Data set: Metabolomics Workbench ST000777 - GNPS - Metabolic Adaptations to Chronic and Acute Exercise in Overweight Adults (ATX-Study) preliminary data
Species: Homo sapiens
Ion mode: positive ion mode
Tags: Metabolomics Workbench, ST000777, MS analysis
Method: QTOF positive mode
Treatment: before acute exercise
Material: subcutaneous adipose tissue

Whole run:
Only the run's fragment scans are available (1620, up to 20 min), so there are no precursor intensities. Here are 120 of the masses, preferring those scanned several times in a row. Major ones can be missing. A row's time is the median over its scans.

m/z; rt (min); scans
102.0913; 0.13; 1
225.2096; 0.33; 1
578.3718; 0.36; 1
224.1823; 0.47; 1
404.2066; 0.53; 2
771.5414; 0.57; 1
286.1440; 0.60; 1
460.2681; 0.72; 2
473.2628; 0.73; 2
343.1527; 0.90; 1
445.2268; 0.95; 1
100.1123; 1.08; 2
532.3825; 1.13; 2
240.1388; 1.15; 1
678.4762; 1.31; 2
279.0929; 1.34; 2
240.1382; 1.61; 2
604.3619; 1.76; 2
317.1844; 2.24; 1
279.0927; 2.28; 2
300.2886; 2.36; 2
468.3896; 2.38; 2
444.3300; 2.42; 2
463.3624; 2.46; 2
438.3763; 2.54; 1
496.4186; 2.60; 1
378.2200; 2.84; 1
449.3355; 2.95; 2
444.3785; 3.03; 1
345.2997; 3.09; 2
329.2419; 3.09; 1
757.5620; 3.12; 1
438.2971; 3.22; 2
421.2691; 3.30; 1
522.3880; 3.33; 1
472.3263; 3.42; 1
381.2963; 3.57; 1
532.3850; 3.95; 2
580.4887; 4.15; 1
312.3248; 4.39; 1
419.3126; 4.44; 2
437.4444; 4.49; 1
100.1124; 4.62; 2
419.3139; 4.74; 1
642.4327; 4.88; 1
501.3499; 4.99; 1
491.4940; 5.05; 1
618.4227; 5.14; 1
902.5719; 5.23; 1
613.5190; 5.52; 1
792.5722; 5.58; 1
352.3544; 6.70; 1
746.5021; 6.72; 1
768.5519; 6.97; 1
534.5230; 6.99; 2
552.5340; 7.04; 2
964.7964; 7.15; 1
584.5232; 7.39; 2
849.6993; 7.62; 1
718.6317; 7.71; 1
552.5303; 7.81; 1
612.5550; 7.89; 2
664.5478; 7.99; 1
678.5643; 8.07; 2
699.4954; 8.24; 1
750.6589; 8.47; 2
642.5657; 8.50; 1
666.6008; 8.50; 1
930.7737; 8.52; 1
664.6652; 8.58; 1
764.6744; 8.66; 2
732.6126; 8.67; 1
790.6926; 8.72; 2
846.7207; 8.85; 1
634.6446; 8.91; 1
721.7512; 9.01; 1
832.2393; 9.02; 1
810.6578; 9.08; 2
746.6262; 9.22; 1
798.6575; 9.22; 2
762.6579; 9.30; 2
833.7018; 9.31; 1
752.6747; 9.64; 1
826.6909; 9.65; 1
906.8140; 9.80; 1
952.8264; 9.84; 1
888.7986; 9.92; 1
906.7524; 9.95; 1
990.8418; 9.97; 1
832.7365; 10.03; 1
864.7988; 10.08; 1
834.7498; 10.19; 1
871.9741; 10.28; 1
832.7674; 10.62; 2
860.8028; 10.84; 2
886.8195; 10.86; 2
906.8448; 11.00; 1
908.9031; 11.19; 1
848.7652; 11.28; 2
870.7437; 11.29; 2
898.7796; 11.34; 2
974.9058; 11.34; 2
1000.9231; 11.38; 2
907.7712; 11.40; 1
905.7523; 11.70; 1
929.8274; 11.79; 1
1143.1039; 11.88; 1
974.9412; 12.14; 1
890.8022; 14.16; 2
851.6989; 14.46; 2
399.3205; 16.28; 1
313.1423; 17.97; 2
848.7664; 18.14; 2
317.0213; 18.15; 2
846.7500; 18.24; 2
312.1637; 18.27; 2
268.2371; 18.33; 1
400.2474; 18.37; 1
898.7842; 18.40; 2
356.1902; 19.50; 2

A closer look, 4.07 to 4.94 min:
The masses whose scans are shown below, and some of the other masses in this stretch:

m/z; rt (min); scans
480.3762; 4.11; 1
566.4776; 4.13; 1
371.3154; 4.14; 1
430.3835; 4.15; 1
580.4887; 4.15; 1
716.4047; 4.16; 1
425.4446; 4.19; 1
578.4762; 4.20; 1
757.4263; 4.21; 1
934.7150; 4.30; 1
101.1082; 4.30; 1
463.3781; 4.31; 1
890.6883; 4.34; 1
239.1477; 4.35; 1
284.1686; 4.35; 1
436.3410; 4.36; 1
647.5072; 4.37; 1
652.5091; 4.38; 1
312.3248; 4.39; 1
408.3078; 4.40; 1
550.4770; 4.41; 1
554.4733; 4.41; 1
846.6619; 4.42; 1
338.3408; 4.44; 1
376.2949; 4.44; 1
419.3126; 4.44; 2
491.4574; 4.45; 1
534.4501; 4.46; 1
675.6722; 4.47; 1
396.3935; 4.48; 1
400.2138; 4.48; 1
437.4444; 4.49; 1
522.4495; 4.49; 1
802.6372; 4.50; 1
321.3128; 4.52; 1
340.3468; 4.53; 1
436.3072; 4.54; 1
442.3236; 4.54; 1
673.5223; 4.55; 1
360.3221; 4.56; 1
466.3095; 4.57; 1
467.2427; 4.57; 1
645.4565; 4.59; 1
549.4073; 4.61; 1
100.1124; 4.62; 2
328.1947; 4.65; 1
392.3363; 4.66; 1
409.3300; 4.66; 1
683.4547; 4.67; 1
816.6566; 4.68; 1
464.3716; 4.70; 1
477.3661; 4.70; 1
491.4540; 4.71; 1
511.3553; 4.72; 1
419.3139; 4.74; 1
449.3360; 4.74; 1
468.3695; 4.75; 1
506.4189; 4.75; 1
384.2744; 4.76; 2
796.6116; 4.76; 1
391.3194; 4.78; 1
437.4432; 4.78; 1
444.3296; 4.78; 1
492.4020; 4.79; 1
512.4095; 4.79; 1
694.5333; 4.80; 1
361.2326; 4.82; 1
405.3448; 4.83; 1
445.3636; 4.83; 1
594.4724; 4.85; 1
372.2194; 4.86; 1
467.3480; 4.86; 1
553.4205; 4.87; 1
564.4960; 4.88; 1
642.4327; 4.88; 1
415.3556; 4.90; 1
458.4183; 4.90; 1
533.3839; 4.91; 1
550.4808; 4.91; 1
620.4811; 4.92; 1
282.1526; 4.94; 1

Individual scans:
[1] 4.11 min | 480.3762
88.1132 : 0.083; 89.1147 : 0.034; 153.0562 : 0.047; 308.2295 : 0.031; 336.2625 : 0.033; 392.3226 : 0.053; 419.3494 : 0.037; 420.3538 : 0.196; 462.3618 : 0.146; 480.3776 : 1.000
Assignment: Small ions: 88.1132 C5H14N+. No confident formula. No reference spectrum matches.

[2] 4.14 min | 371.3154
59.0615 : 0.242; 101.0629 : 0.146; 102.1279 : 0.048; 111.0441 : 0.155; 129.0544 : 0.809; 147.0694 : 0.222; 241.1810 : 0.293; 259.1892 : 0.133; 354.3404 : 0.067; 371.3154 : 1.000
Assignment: Ion formula probably C22H43O4+. This spectrum alone may not be enough to confirm it. Confidence 0.78.
Chance of each structure for C22H42O4 [M+H]+:
44% Di(2-ethylhexyl) adipate, CCCCC(CC)COC(=O)CCCCC(=O)OCC(CC)CCCC
8% Dioctyl adipate, CCCCCCCCOC(=O)CCCCC(=O)OCCCCCCCC
3% 6-hexadecoxy-6-oxohexanoic acid, CCCCCCCCCCCCCCCCOC(=O)CCCCC(=O)O
45% none of these
Fragment ions:
m/z 111.0441 C6H7O2+
m/z 129.0544 C6H9O3+
m/z 241.1810 C14H25O3+
m/z 259.1892 C14H27O4+
m/z 371.3154 precursor

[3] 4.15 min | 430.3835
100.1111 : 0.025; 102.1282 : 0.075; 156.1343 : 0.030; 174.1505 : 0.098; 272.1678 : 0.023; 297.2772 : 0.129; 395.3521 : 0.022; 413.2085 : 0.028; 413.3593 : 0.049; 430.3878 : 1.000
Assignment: Precursor loses NH3 to 413.3593. Small ions: 102.1282 C6H16N+, 100.1111 C6H14N+. No confident formula. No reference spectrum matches.

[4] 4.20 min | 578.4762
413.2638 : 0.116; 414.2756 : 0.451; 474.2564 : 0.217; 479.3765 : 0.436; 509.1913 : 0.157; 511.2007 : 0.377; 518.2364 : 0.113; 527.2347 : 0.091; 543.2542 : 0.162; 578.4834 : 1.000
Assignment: No confident formula. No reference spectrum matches.

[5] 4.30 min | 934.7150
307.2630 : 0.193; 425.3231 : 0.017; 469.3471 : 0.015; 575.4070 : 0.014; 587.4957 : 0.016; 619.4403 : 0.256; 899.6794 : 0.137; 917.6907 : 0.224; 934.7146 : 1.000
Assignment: Precursor loses NH3 to 917.6907, H2O + NH3 to 899.6794. No confident formula. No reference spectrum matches.

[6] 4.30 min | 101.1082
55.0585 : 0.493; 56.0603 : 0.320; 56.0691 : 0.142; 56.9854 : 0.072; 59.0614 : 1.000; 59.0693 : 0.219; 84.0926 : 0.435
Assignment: Precursor loses C3H6 to 59.0614. Small ions: 59.0614 C2H7N2+. No confident formula. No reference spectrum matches.

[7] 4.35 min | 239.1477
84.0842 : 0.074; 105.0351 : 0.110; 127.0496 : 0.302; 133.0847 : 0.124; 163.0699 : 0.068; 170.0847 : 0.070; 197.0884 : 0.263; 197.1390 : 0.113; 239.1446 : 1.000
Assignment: Precursor loses C2H2O to 197.1390. Small ions: 127.0496 C5H7N2O2+. No confident formula. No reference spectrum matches.

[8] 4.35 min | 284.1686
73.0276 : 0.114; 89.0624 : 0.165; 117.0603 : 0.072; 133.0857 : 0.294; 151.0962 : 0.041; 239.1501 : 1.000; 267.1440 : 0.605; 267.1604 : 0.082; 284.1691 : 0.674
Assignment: C11H26NO7+; most likely C11H22O7 as [M+NH4]+. No structure assigned. Confidence 0.94.
Chance of each structure for C11H22O7 [M+NH4]+:
22% O=COCCOCCOCCOCCOCCO (in silico)
78% none of these
Fragment ions:
m/z 73.0276 C3H5O2+
m/z 133.0857 C6H13O3+
m/z 151.0962 C6H15O4+
m/z 239.1501 C10H23O6+
m/z 267.1440 C11H23O7+
m/z 284.1691 precursor

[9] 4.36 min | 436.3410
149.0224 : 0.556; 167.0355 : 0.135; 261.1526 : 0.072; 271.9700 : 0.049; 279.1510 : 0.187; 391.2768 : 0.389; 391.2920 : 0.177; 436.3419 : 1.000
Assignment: The ion is C26H46NO4+. This scan alone may not settle the call.

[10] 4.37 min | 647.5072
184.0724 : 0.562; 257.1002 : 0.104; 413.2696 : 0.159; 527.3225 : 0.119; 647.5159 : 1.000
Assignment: sphingomyelin; SM 30:1;O2; C35H71N2O6P; [M+H]+.
Fragment ions:
m/z 184.0724 C5H15NO4P+
m/z 647.5159 precursor

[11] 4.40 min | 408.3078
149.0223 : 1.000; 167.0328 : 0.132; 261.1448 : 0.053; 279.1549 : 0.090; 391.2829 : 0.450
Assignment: C24H42NO4+; most likely C24H38O4 as [M+NH4]+. No structure assigned. Confidence 0.87. Likely class: Benzene and substituted derivatives.
Fragment ions:
m/z 149.0223 C8H5O3+
m/z 167.0328 C8H7O4+
m/z 391.2829 C24H39O4+

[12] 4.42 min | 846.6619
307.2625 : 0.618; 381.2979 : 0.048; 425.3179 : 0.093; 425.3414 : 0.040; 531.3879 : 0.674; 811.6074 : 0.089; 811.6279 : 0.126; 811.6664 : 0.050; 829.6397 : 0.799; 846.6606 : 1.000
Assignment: Precursor loses NH3 to 829.6397, H2O + NH3 to 811.6279. No confident formula. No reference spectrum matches.

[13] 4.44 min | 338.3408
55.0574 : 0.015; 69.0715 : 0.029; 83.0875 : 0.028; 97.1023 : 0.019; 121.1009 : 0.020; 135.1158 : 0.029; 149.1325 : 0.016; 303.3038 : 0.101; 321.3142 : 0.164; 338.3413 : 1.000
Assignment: The ion is C22H44NO+. Confidence 1.00. Likely class: Fatty Acyls.
Fragment ions:
m/z 121.1009 C9H13+
m/z 135.1158 C10H15+
m/z 149.1325 C11H17+
m/z 303.3038 C22H39+
m/z 321.3142 C22H41O+
m/z 338.3413 precursor

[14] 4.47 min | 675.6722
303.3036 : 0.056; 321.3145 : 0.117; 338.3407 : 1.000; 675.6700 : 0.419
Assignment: The ion is C44H87N2O2+. Confidence 0.98. Likely class: Fatty Acyls.
Fragment ions:
m/z 303.3036 C22H39+
m/z 321.3145 C22H41O+
m/z 338.3407 C22H44NO+
m/z 675.6700 precursor

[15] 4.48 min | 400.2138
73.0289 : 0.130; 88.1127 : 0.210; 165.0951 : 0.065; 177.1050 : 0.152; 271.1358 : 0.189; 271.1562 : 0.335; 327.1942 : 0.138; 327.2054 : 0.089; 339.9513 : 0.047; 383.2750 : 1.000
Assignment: Small ions: 88.1127 C5H14N+, 73.0289 C3H5O2+. No confident formula. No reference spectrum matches.

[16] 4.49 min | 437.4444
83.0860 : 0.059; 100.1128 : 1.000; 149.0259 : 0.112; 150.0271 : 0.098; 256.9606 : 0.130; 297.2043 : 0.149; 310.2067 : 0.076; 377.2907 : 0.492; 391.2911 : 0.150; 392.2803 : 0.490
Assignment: Small ions: 100.1128 C6H14N+, 83.0860 C6H11+. No confident formula. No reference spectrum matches.

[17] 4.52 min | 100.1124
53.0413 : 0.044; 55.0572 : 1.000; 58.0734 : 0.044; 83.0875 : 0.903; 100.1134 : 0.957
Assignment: The ion is C6H14N+.

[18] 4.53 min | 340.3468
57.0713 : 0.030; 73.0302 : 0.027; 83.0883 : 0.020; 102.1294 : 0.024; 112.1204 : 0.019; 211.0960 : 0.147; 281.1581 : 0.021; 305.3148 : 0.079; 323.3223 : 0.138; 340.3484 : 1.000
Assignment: Precursor loses NH3 to 323.3223. No confident formula. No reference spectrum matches.

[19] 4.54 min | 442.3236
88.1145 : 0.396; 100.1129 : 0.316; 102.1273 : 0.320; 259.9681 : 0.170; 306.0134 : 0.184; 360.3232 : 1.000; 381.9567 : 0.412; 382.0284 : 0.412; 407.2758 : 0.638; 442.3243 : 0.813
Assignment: Small ions: 102.1273 C6H16N+, 100.1129 C6H14N+. No confident formula. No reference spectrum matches.

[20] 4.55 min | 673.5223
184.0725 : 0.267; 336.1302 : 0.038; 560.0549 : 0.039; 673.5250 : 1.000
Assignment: Level 3: SM 32:2;O2 | C37H73N2O6P | [M+H]+.
Fragment ions:
m/z 184.0725 C5H15NO4P+
m/z 673.5250 precursor

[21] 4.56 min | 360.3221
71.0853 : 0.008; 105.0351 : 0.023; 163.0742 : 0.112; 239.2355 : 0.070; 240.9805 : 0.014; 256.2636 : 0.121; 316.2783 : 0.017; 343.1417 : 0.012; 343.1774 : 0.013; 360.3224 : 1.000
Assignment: Likely the lipid FA 22:1 amide (C22H43NO, [M+Na]+). This ion alone may not settle the call. Confidence 0.78.
Fragment ions:
m/z 71.0853 C5H11+
m/z 239.2355 C16H31O+
m/z 256.2636 C16H34NO+
m/z 360.3224 precursor

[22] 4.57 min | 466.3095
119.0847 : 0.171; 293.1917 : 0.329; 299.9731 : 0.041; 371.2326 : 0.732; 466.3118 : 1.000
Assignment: Ion formula probably C24H45NNaO6+. This ion alone may not settle the call.

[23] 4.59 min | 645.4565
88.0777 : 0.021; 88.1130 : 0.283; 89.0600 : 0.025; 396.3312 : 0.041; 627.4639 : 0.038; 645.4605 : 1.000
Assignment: Small ions: 89.0600 C4H9O2+, 88.1130 C5H14N+. No confident formula. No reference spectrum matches.

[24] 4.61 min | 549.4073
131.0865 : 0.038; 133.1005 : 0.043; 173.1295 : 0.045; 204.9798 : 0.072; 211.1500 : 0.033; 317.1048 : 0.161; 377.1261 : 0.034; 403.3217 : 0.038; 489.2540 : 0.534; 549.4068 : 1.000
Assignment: Small ions: 133.1005 C10H13+, 131.0865 C10H11+. No confident formula. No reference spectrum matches.

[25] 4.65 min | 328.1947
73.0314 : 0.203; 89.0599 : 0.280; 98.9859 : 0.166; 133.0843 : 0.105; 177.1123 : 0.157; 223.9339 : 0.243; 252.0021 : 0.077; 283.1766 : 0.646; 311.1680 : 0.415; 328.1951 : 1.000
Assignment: Precursor loses NH3 to 311.1680. Ranked ion formulas (unconfirmed): C13H30NO8+, score 0.67. If right, neutral C13H26O8, [M+NH4]+. Under C13H30NO8+: fragment formulas: 311.1680 C13H27O8+, 283.1766 C12H27O7+, 177.1123 C8H17O4+, 89.0599 C4H9O2+. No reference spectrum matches.

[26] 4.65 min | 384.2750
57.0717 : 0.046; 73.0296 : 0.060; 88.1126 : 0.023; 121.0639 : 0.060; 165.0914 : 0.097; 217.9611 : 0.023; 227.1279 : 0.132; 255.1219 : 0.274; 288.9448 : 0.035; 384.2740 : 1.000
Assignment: Small ions: 88.1126 C5H14N+. Ranked ion formulas (unconfirmed): C21H38NO5+, score 0.41. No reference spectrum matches.

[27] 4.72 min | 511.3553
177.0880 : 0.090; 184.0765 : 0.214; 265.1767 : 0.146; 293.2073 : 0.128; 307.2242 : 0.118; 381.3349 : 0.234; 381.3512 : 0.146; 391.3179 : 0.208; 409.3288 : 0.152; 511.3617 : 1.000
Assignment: No confident formula. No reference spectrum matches.

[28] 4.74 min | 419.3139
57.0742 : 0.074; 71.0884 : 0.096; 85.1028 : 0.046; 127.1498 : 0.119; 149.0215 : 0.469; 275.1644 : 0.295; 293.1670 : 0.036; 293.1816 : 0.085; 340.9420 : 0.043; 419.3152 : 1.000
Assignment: The ion is C26H43O4+. This scan alone may not settle the call.

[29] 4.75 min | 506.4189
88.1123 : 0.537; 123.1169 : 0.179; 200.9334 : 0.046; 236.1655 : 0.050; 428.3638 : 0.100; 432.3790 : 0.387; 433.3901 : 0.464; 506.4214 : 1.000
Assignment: Small ions: 123.1169 C9H15+, 88.1123 C5H14N+. No confident formula. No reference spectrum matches.

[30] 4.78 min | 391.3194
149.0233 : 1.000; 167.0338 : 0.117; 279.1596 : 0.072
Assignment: C25H43O3+; most likely C25H42O3 as [M+H]+. No structure assigned.

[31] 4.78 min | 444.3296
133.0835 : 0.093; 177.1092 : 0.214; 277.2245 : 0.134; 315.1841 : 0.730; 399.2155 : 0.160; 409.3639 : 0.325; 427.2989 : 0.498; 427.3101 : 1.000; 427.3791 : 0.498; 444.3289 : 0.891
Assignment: Ion formula probably C24H46NO6+. This spectrum alone may not be enough to confirm it.

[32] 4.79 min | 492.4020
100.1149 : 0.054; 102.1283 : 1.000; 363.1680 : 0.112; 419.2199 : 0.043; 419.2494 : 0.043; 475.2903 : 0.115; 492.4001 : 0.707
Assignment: Small ions: 102.1283 C6H16N+. Ranked ion formulas (unconfirmed): C30H54NO4+, score 0.20. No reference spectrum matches.

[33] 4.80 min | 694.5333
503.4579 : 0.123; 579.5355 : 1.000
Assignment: Ion formula probably C37H77NO8P+.

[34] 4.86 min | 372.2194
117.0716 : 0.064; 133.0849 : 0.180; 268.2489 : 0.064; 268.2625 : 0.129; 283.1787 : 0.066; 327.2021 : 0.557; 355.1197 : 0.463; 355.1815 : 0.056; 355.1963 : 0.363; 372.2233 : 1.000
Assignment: Ion formula probably C15H34NO9+. This scan alone may not settle the call. Confidence 0.54.
Chance of each structure for C15H30O9 [M+NH4]+:
10% O=COCCOCCOCCOCCOCCOCCOCCO (in silico)
90% none of these
Fragment ions:
m/z 133.0849 C6H13O3+
m/z 283.1787 C15H25NO4+•
m/z 327.2021 C14H31O8+
m/z 355.1963 C15H31O9+
m/z 372.2233 precursor

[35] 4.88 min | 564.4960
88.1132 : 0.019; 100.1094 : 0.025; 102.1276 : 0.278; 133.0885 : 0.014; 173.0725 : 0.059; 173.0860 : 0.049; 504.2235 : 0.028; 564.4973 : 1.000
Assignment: Ion formula probably C35H66NO4+. Confidence 0.59.

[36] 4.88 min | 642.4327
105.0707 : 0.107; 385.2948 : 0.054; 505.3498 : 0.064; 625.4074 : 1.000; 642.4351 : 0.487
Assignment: Ion formula probably C38H60NO7+. Confidence 0.51.
Chance of each structure for C38H56O7 [M+NH4]+:
10% CCCCCCCCCCCCCCCC(=O)OCC(O)C1OC(c2ccc(C)cc2)OC2COC(c3ccc(C)cc3)OC21 (in silico)
90% none of these
Fragment ions:
m/z 105.0707 C8H9+
m/z 385.2948 C22H41O5+
m/z 505.3498 C30H49O6+
m/z 625.4074 C38H57O7+
m/z 642.4351 precursor

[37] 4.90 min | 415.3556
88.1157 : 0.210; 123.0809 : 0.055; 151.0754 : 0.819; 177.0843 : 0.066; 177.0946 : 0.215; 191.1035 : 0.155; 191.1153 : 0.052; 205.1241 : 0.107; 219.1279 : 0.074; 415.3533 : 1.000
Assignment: Small ions: 123.0809 C8H11O+. Ranked ion formulas (unconfirmed): C28H47O2+, score 0.14. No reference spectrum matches.

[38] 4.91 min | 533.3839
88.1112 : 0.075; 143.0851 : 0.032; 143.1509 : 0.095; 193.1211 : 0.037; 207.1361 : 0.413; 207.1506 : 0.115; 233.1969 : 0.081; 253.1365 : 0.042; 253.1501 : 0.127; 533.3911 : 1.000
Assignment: Small ions: 143.0851 C11H11+, 88.1112 C5H14N+. No confident formula. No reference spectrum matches.

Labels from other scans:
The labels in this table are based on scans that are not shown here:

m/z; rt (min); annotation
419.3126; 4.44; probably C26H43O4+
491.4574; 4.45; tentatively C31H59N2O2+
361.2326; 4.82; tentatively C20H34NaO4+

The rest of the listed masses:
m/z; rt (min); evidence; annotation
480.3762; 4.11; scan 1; no label
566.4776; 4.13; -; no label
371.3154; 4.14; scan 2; tentatively C22H43O4+
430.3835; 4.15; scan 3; no label
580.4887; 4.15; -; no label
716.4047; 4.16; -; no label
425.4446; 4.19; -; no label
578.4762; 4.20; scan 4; no label
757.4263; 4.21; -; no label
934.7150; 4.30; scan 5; no label
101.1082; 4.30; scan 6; no label
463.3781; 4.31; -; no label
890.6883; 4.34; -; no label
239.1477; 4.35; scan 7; no label
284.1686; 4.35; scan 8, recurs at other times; probably C11H22O7 [M+NH4]+ (perhaps background, or a peak's tail)
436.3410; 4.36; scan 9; probably C26H46NO4+
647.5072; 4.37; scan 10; SM 30:1;O2, C35H71N2O6P [M+H]+
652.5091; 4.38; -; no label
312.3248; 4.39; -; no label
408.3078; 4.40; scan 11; probably C24H38O4 [M+NH4]+
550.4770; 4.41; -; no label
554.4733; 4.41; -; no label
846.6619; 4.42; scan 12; no label
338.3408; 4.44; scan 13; C22H44NO+
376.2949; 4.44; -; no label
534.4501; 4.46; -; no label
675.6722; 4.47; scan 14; C44H87N2O2+
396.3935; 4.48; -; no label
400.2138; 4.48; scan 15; no label
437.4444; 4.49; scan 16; no label
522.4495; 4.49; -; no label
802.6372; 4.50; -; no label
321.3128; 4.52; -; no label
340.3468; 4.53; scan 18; no label
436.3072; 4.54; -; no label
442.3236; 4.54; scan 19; no label
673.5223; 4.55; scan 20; SM 32:2;O2, C37H73N2O6P [M+H]+
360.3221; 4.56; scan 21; likely FA 22:1 amide, C22H43NO [M+Na]+, usually a lab contaminant
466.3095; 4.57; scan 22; tentatively C24H45NNaO6+
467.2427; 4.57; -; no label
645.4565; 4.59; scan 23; no label
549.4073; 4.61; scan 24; no label
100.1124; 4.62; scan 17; probably C6H14N+
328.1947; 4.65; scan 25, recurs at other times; no label (perhaps background, or a peak's tail)
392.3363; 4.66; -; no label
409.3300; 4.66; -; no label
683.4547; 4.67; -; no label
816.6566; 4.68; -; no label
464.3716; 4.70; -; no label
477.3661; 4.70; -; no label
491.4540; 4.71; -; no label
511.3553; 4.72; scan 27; no label
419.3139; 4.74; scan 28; probably C26H43O4+
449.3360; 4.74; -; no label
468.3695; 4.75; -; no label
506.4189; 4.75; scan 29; no label
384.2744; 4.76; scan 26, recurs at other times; no label (perhaps background, or a peak's tail)
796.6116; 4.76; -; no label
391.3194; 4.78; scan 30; probably C25H42O3 [M+H]+
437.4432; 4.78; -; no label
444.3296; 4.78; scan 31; tentatively C24H46NO6+
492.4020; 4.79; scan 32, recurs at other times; no label (perhaps background, or a peak's tail)
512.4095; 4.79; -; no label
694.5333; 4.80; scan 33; tentatively C37H77NO8P+
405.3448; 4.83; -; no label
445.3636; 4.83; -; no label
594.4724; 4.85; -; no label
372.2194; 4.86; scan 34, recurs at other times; tentatively C15H34NO9+ (perhaps background, or a peak's tail)
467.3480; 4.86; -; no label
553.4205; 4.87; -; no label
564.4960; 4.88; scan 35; tentatively C35H66NO4+
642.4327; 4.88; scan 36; tentatively C38H60NO7+
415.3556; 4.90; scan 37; no label
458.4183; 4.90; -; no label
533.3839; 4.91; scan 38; no label
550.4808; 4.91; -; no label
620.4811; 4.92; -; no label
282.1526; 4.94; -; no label